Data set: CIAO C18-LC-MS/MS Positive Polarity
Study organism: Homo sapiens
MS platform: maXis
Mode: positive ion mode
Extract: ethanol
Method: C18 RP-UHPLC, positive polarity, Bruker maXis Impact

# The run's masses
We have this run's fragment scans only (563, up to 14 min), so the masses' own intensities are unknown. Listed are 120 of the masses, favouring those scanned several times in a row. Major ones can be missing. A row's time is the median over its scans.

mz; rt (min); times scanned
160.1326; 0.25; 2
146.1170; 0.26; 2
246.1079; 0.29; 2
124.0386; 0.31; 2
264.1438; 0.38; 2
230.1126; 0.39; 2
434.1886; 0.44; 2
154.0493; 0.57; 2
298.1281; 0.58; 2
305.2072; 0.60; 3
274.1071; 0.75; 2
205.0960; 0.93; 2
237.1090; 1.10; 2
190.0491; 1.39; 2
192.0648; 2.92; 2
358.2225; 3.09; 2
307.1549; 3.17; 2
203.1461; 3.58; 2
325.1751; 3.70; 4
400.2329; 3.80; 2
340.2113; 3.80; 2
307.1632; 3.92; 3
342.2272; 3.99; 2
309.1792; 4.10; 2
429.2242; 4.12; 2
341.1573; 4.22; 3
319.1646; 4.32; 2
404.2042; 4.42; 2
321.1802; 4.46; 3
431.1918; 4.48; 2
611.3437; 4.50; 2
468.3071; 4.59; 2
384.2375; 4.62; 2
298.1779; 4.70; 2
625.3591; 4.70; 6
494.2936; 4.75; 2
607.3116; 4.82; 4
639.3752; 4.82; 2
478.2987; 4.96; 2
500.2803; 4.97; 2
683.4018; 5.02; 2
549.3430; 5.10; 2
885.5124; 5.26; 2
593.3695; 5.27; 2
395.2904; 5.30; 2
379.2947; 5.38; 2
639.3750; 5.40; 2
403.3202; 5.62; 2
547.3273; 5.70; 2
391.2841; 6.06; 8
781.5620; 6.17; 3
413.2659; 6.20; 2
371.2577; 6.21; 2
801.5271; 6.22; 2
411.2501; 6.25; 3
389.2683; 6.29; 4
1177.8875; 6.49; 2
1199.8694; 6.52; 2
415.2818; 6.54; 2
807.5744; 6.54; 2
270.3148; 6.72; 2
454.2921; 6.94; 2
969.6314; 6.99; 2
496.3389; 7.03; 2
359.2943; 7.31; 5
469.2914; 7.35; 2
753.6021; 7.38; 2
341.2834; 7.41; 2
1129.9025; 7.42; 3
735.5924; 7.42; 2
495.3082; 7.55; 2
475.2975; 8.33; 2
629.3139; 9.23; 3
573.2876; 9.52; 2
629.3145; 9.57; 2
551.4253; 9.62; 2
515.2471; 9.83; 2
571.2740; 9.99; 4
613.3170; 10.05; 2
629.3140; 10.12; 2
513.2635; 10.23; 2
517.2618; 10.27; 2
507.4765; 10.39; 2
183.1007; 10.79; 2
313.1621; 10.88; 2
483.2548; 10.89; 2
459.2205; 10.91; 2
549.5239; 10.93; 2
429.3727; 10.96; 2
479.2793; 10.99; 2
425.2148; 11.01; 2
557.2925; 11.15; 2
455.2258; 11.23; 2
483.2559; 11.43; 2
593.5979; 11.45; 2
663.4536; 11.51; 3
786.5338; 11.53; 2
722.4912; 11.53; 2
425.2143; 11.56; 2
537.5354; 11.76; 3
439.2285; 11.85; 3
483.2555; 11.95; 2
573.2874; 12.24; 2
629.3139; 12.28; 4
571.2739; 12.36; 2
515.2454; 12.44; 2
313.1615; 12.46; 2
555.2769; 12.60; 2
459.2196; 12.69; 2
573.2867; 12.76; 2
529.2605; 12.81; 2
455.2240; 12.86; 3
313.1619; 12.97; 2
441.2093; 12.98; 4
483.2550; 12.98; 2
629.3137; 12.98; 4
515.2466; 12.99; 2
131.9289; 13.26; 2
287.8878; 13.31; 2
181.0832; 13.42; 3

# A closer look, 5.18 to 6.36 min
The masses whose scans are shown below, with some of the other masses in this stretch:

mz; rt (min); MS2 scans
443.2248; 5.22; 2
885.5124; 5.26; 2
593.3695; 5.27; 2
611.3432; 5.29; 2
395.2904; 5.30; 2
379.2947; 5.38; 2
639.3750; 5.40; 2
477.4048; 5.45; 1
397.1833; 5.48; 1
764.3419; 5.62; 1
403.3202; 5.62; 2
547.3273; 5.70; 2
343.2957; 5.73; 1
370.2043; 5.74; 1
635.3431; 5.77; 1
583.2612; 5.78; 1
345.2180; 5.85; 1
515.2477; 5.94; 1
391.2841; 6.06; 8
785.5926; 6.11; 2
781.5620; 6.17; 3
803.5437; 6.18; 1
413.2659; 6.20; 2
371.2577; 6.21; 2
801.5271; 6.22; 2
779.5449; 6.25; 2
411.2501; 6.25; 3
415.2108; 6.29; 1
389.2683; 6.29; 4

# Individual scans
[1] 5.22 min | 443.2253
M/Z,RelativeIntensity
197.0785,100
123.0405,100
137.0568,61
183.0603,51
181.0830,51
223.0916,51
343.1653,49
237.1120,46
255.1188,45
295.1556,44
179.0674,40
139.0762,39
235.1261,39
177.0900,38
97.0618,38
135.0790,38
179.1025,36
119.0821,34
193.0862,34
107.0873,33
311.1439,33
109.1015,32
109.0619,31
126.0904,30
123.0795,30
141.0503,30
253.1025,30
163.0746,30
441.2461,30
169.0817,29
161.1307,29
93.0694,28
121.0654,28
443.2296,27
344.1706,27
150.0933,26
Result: Ion formula probably C20H36NaO9+. (p = 0.74).
Annotated peaks: 311.1439 C14H24NaO6+; 255.1188 C11H20NaO5+; 253.1025 C11H18NaO5+; 179.1025 C9H16NaO2+; 179.0674 C8H12NaO3+; 177.0900 C11H13O2+; 169.0817 C7H14NaO3+; 163.0746 C10H11O2+; 161.1307 C12H17+; 135.0790 C9H11O+; 109.1015 C8H13+; 109.0619 C5H10NaO+; 97.0618 C4H10NaO+; 93.0694 C7H9+

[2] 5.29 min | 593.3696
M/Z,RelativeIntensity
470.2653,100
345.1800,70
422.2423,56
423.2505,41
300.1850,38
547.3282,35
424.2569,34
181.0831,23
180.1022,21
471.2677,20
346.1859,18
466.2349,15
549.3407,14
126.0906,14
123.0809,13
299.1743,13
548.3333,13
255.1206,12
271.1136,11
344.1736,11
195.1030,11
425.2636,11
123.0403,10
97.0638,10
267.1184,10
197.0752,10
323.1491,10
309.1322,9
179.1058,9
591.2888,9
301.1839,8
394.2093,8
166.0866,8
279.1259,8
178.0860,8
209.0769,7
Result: Small ions: 126.0906 C7H12NO+.

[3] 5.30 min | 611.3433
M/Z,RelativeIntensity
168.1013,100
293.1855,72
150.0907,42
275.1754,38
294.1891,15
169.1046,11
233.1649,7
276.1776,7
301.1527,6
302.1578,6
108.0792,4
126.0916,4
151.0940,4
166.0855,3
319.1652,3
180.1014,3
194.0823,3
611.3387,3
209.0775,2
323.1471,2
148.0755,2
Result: Ion formula probably C33H47N4O7+. (p = 0.83). Likely class: Tetrapyrroles and derivatives. A better scan would help confirm this.
Annotated peaks: 611.3387 C33H47N4O7+ (precursor); 302.1578 C14H24NO6+; 301.1527 C17H21N2O3+; 293.1855 C16H25N2O3+; 168.1013 C9H14NO2+; 150.0907 C9H12NO+; 108.0792 C7H10N+

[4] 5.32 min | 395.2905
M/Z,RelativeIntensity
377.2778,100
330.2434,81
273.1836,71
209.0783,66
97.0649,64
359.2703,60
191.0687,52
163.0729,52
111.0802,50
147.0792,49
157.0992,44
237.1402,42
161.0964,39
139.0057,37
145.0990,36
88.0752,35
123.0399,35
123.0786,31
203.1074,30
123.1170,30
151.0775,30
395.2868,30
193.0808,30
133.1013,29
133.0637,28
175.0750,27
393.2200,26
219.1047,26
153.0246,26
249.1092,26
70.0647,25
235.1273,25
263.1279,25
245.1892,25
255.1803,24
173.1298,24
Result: Ion formula probably C22H39N2O4+. A better scan would help confirm this.

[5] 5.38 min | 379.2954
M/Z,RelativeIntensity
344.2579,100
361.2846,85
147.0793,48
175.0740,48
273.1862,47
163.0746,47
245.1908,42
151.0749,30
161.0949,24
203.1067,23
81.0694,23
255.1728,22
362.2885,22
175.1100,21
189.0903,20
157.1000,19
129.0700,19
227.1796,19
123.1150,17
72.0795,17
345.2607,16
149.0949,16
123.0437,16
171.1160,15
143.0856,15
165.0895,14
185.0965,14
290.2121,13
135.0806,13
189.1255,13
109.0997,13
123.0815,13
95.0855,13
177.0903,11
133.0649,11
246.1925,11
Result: Likely formula C22H38N2O3 ([M+H]+, ion C22H39N2O3+). (p = 0.87).
Annotated peaks: 189.1255 C13H17O+; 189.0903 C12H13O2+; 177.0903 C11H13O2+; 175.1100 C12H15O+; 175.0740 C11H11O2+; 171.1160 C13H15+; 165.0895 C10H13O2+; 163.0746 C10H11O2+; 161.0949 C11H13O+; 157.1000 C12H13+; 151.0749 C9H11O2+; 149.0949 C10H13O+; 147.0793 C10H11O+; 143.0856 C11H11+; 135.0806 C9H11O+; 133.0649 C9H9O+; 129.0700 C10H9+; 109.0997 C8H13+; 95.0855 C7H11+; 81.0694 C6H9+; 72.0795 C4H10N+

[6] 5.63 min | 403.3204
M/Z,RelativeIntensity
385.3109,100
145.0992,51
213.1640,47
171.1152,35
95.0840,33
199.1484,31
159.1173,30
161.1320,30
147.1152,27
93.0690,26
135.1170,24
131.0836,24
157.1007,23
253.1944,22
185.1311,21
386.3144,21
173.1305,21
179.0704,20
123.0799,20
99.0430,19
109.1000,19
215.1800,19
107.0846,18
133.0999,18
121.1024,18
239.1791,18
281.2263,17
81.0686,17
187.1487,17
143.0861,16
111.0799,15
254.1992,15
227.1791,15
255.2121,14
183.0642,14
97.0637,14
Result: The ion is C26H43O3+.

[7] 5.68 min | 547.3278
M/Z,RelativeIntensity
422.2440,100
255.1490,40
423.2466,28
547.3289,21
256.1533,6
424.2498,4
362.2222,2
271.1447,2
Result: Likely formula C32H42N4O4 ([M+H]+, ion C32H43N4O4+). (p = 0.80). Likely class: Tetrapyrroles and derivatives.
Annotated peaks: 547.3289 C32H43N4O4+ (precursor); 422.2440 C30H32NO+

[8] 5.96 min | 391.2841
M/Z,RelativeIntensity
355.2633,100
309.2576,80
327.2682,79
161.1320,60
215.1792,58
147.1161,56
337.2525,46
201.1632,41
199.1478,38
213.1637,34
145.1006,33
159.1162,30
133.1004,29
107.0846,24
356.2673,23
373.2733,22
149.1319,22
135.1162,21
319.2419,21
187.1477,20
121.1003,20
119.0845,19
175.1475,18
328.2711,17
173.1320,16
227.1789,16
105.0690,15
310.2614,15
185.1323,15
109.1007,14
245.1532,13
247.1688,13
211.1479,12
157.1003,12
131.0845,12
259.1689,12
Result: The ion is C24H39O4+. (p = 1.00). Likely class: Steroids and steroid derivatives.
Annotated peaks: 259.1689 C17H23O2+; 247.1688 C16H23O2+; 245.1532 C16H21O2+; 227.1789 C17H23+; 215.1792 C16H23+; 211.1479 C16H19+; 201.1632 C15H21+; 199.1478 C15H19+; 187.1477 C14H19+; 185.1323 C14H17+; 175.1475 C13H19+; 173.1320 C13H17+; 161.1320 C12H17+; 159.1162 C12H15+; 157.1003 C12H13+; 149.1319 C11H17+; 147.1161 C11H15+; 145.1006 C11H13+; 135.1162 C10H15+; 133.1004 C10H13+; 131.0845 C10H11+; 119.0845 C9H11+; 109.1007 C8H13+; 107.0846 C8H11+; 105.0690 C8H9+

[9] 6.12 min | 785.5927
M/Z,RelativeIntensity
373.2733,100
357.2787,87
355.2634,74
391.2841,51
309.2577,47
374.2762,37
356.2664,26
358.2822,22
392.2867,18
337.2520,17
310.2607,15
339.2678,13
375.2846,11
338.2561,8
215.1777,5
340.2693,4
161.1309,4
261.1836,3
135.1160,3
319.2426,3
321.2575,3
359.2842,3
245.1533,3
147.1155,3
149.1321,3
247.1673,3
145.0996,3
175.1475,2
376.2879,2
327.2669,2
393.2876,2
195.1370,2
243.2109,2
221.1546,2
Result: Ion formula probably C48H81O8+.

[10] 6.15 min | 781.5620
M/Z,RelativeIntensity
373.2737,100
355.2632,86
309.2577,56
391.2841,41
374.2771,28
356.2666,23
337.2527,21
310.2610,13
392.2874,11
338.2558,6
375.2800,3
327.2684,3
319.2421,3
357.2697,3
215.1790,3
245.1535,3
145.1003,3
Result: The ion is C48H77O8+. A better scan would help confirm this.

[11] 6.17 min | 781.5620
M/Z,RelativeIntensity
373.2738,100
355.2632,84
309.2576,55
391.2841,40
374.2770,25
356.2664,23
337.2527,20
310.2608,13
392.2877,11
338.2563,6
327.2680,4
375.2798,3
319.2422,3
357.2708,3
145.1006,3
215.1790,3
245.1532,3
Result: The ion is C48H77O8+. A better scan would help confirm this.

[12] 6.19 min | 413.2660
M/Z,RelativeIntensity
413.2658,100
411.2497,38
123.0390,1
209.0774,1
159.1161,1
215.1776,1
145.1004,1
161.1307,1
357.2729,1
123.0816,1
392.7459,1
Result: Ion formula probably C24H38NaO4+. A better scan would help confirm this.

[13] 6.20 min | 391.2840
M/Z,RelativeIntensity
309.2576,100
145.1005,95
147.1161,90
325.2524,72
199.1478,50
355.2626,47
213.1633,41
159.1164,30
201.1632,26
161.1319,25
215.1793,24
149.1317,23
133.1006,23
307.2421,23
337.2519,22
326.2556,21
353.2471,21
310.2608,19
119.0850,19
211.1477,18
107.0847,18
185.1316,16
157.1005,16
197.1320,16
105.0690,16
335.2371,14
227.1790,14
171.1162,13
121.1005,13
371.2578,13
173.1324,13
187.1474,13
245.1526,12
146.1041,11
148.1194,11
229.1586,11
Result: The ion is C24H39O4+. (p = 1.00). Likely class: Steroids and steroid derivatives. May be an in-source fragment.
Annotated peaks: 355.2626 C24H35O2+ (2 H2O lost); 337.2519 C24H33O+ (3 H2O lost); 245.1526 C16H21O2+; 227.1790 C17H23+; 213.1633 C16H21+; 211.1477 C16H19+; 201.1632 C15H21+; 199.1478 C15H19+; 197.1320 C15H17+; 187.1474 C14H19+; 185.1316 C14H17+; 173.1324 C13H17+; 171.1162 C13H15+; 161.1319 C12H17+; 159.1164 C12H15+; 157.1005 C12H13+; 149.1317 C11H17+; 147.1161 C11H15+; 145.1005 C11H13+; 133.1006 C10H13+; 119.0850 C9H11+; 107.0847 C8H11+; 105.0690 C8H9+

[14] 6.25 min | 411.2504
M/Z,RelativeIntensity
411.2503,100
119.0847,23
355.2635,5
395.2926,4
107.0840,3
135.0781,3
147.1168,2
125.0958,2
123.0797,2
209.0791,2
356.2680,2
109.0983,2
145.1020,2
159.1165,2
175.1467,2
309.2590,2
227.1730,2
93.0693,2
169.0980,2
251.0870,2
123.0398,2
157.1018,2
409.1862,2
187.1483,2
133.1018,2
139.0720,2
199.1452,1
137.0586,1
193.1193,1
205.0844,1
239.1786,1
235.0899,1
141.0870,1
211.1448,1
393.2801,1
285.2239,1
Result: Ion formula probably C24H36NaO4+. (p = 0.78).
Annotated peaks: 411.2503 C24H36NaO4+ (precursor); 239.1786 C18H23+; 205.0844 C12H13O3+; 193.1193 C10H18NaO2+; 175.1467 C13H19+; 159.1165 C12H15+; 147.1168 C11H15+; 141.0870 C6H14NaO2+; 139.0720 C6H12NaO2+; 135.0781 C7H12NaO+; 125.0958 C8H13O+; 119.0847 C9H11+; 107.0840 C8H11+; 93.0693 C7H9+

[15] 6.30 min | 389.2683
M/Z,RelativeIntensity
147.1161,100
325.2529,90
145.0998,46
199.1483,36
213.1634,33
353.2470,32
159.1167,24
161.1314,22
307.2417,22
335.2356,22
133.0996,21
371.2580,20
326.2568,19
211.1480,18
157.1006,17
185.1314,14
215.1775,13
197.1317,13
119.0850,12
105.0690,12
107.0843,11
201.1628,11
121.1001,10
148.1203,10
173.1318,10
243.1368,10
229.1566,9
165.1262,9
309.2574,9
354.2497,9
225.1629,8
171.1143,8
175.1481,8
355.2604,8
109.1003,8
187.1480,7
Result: Tentatively 3,12-Diketocholanic acid, CC(CCC(=O)O)C1CCC2C3CCC4CC(=O)CCC4(C)C3CC(=O)C12C (C24H36O4, [M+H]+). (p = 0.69). Likely class: Steroids and steroid derivatives.
Candidates for C24H36O4 [M+H]+, with the chance of each: 0.69 3,12-Diketocholanic acid, CC(CCC(=O)O)C1CCC2C3CCC4CC(=O)CCC4(C)C3CC(=O)C12C; 0.03 7,12-Dioxo-5beta-cholan-24-oic acid, CC(CCC(=O)O)C1CCC2C3C(=O)CC4CCCCC4(C)C3CC(=O)C12C; 0.28 other
Annotated peaks: 353.2470 C24H33O2+ (2 H2O lost); 335.2356 C24H31O+ (3 H2O lost); 243.1368 C16H19O2+; 229.1566 C16H21O+; 225.1629 C17H21+; 215.1775 C16H23+; 213.1634 C16H21+; 211.1480 C16H19+; 201.1628 C15H21+; 197.1317 C15H17+; 187.1480 C14H19+; 185.1314 C14H17+; 175.1481 C13H19+; 173.1318 C13H17+; 165.1262 C11H17O+; 161.1314 C12H17+; 159.1167 C12H15+; 157.1006 C12H13+; 147.1161 C11H15+; 145.0998 C11H13+; 133.0996 C10H13+; 119.0850 C9H11+; 109.1003 C8H13+; 107.0843 C8H11+; 105.0690 C8H9+

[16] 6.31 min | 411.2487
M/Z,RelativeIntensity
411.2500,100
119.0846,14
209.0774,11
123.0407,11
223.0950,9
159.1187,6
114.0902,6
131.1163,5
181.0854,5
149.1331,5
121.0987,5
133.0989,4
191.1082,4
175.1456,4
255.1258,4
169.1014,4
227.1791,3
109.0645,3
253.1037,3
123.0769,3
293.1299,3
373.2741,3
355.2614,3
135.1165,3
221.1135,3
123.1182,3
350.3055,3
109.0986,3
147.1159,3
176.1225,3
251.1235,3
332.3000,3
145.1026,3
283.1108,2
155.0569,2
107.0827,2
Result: Appears at about the same time as scan 15, and the two masses fit one molecule, C24H36O4, as [M+H]+ there and [M+Na]+ here. So this ion is probably C24H36NaO4+.
Annotated peaks: 411.2500 C24H36NaO4+ (precursor); 251.1235 C12H20NaO4+; 227.1791 C17H23+; 223.0950 C12H15O4+; 221.1135 C11H18NaO3+; 147.1159 C11H15+; 135.1165 C10H15+; 119.0846 C9H11+; 109.0645 C7H9O+

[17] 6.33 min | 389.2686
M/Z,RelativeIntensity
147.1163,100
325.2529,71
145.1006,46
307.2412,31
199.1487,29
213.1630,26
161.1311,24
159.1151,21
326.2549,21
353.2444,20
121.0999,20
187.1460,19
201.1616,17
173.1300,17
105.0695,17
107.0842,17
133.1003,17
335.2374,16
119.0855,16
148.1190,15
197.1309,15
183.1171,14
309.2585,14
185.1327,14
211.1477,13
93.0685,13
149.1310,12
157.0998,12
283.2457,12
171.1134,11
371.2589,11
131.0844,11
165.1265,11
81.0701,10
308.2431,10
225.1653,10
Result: Tentatively 3,12-Diketocholanic acid, CC(CCC(=O)O)C1CCC2C3CCC4CC(=O)CCC4(C)C3CC(=O)C12C (C24H36O4, [M+H]+). (p = 0.68). Likely class: Steroids and steroid derivatives.
Candidates for C24H36O4 [M+H]+, with the chance of each: 0.68 3,12-Diketocholanic acid, CC(CCC(=O)O)C1CCC2C3CCC4CC(=O)CCC4(C)C3CC(=O)C12C; 0.03 7,12-Dioxo-5beta-cholan-24-oic acid, CC(CCC(=O)O)C1CCC2C3C(=O)CC4CCCCC4(C)C3CC(=O)C12C; 0.29 other
Annotated peaks: 353.2444 C24H33O2+ (2 H2O lost); 307.2412 C23H31+; 213.1630 C16H21+; 211.1477 C16H19+; 197.1309 C15H17+; 165.1265 C11H17O+; 161.1311 C12H17+; 159.1151 C12H15+; 157.0998 C12H13+; 149.1310 C11H17+; 147.1163 C11H15+; 145.1006 C11H13+; 133.1003 C10H13+; 131.0844 C10H11+; 119.0855 C9H11+; 107.0842 C8H11+; 105.0695 C8H9+; 93.0685 C7H9+; 81.0701 C6H9+

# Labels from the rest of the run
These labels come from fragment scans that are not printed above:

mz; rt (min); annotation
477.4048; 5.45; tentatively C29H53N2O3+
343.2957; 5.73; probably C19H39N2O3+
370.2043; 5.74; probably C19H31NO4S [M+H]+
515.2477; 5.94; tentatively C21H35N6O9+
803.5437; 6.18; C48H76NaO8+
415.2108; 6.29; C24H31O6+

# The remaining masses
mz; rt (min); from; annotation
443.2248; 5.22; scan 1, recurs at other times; tentatively C20H36NaO9+ (perhaps background, or a peak's tail)
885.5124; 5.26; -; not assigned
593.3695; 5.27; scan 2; not assigned
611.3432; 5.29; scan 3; tentatively C33H47N4O7+
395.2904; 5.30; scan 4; tentatively C22H39N2O4+
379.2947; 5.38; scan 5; probably C22H38N2O3 [M+H]+
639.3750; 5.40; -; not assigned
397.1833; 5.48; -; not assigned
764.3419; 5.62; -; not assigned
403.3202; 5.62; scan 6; probably C26H43O3+
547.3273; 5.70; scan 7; probably C32H42N4O4 [M+H]+
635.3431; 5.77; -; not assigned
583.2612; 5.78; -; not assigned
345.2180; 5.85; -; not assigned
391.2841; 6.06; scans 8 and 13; C24H39O4+
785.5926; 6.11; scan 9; tentatively C48H81O8+
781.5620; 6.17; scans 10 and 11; probably C48H77O8+
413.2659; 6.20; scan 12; tentatively C24H38NaO4+
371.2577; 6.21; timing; probably [M+H-H2O]+ of the molecule that gives 389.2683 (tentatively 3,12-Diketocholanic acid)
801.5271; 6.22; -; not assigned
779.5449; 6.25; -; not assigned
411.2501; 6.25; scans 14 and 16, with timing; probably [M+Na]+ of the molecule that gives 389.2683 (tentatively 3,12-Diketocholanic acid)
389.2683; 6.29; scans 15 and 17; tentatively 3,12-Diketocholanic acid, C24H36O4 [M+H]+

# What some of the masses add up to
- At 6.29 min, 3 masses probably come from one molecule, tentatively 3,12-Diketocholanic acid (C24H36O4): 389.2683 [M+H]+, 411.2501 [M+Na]+ and 371.2577 [M+H-H2O]+.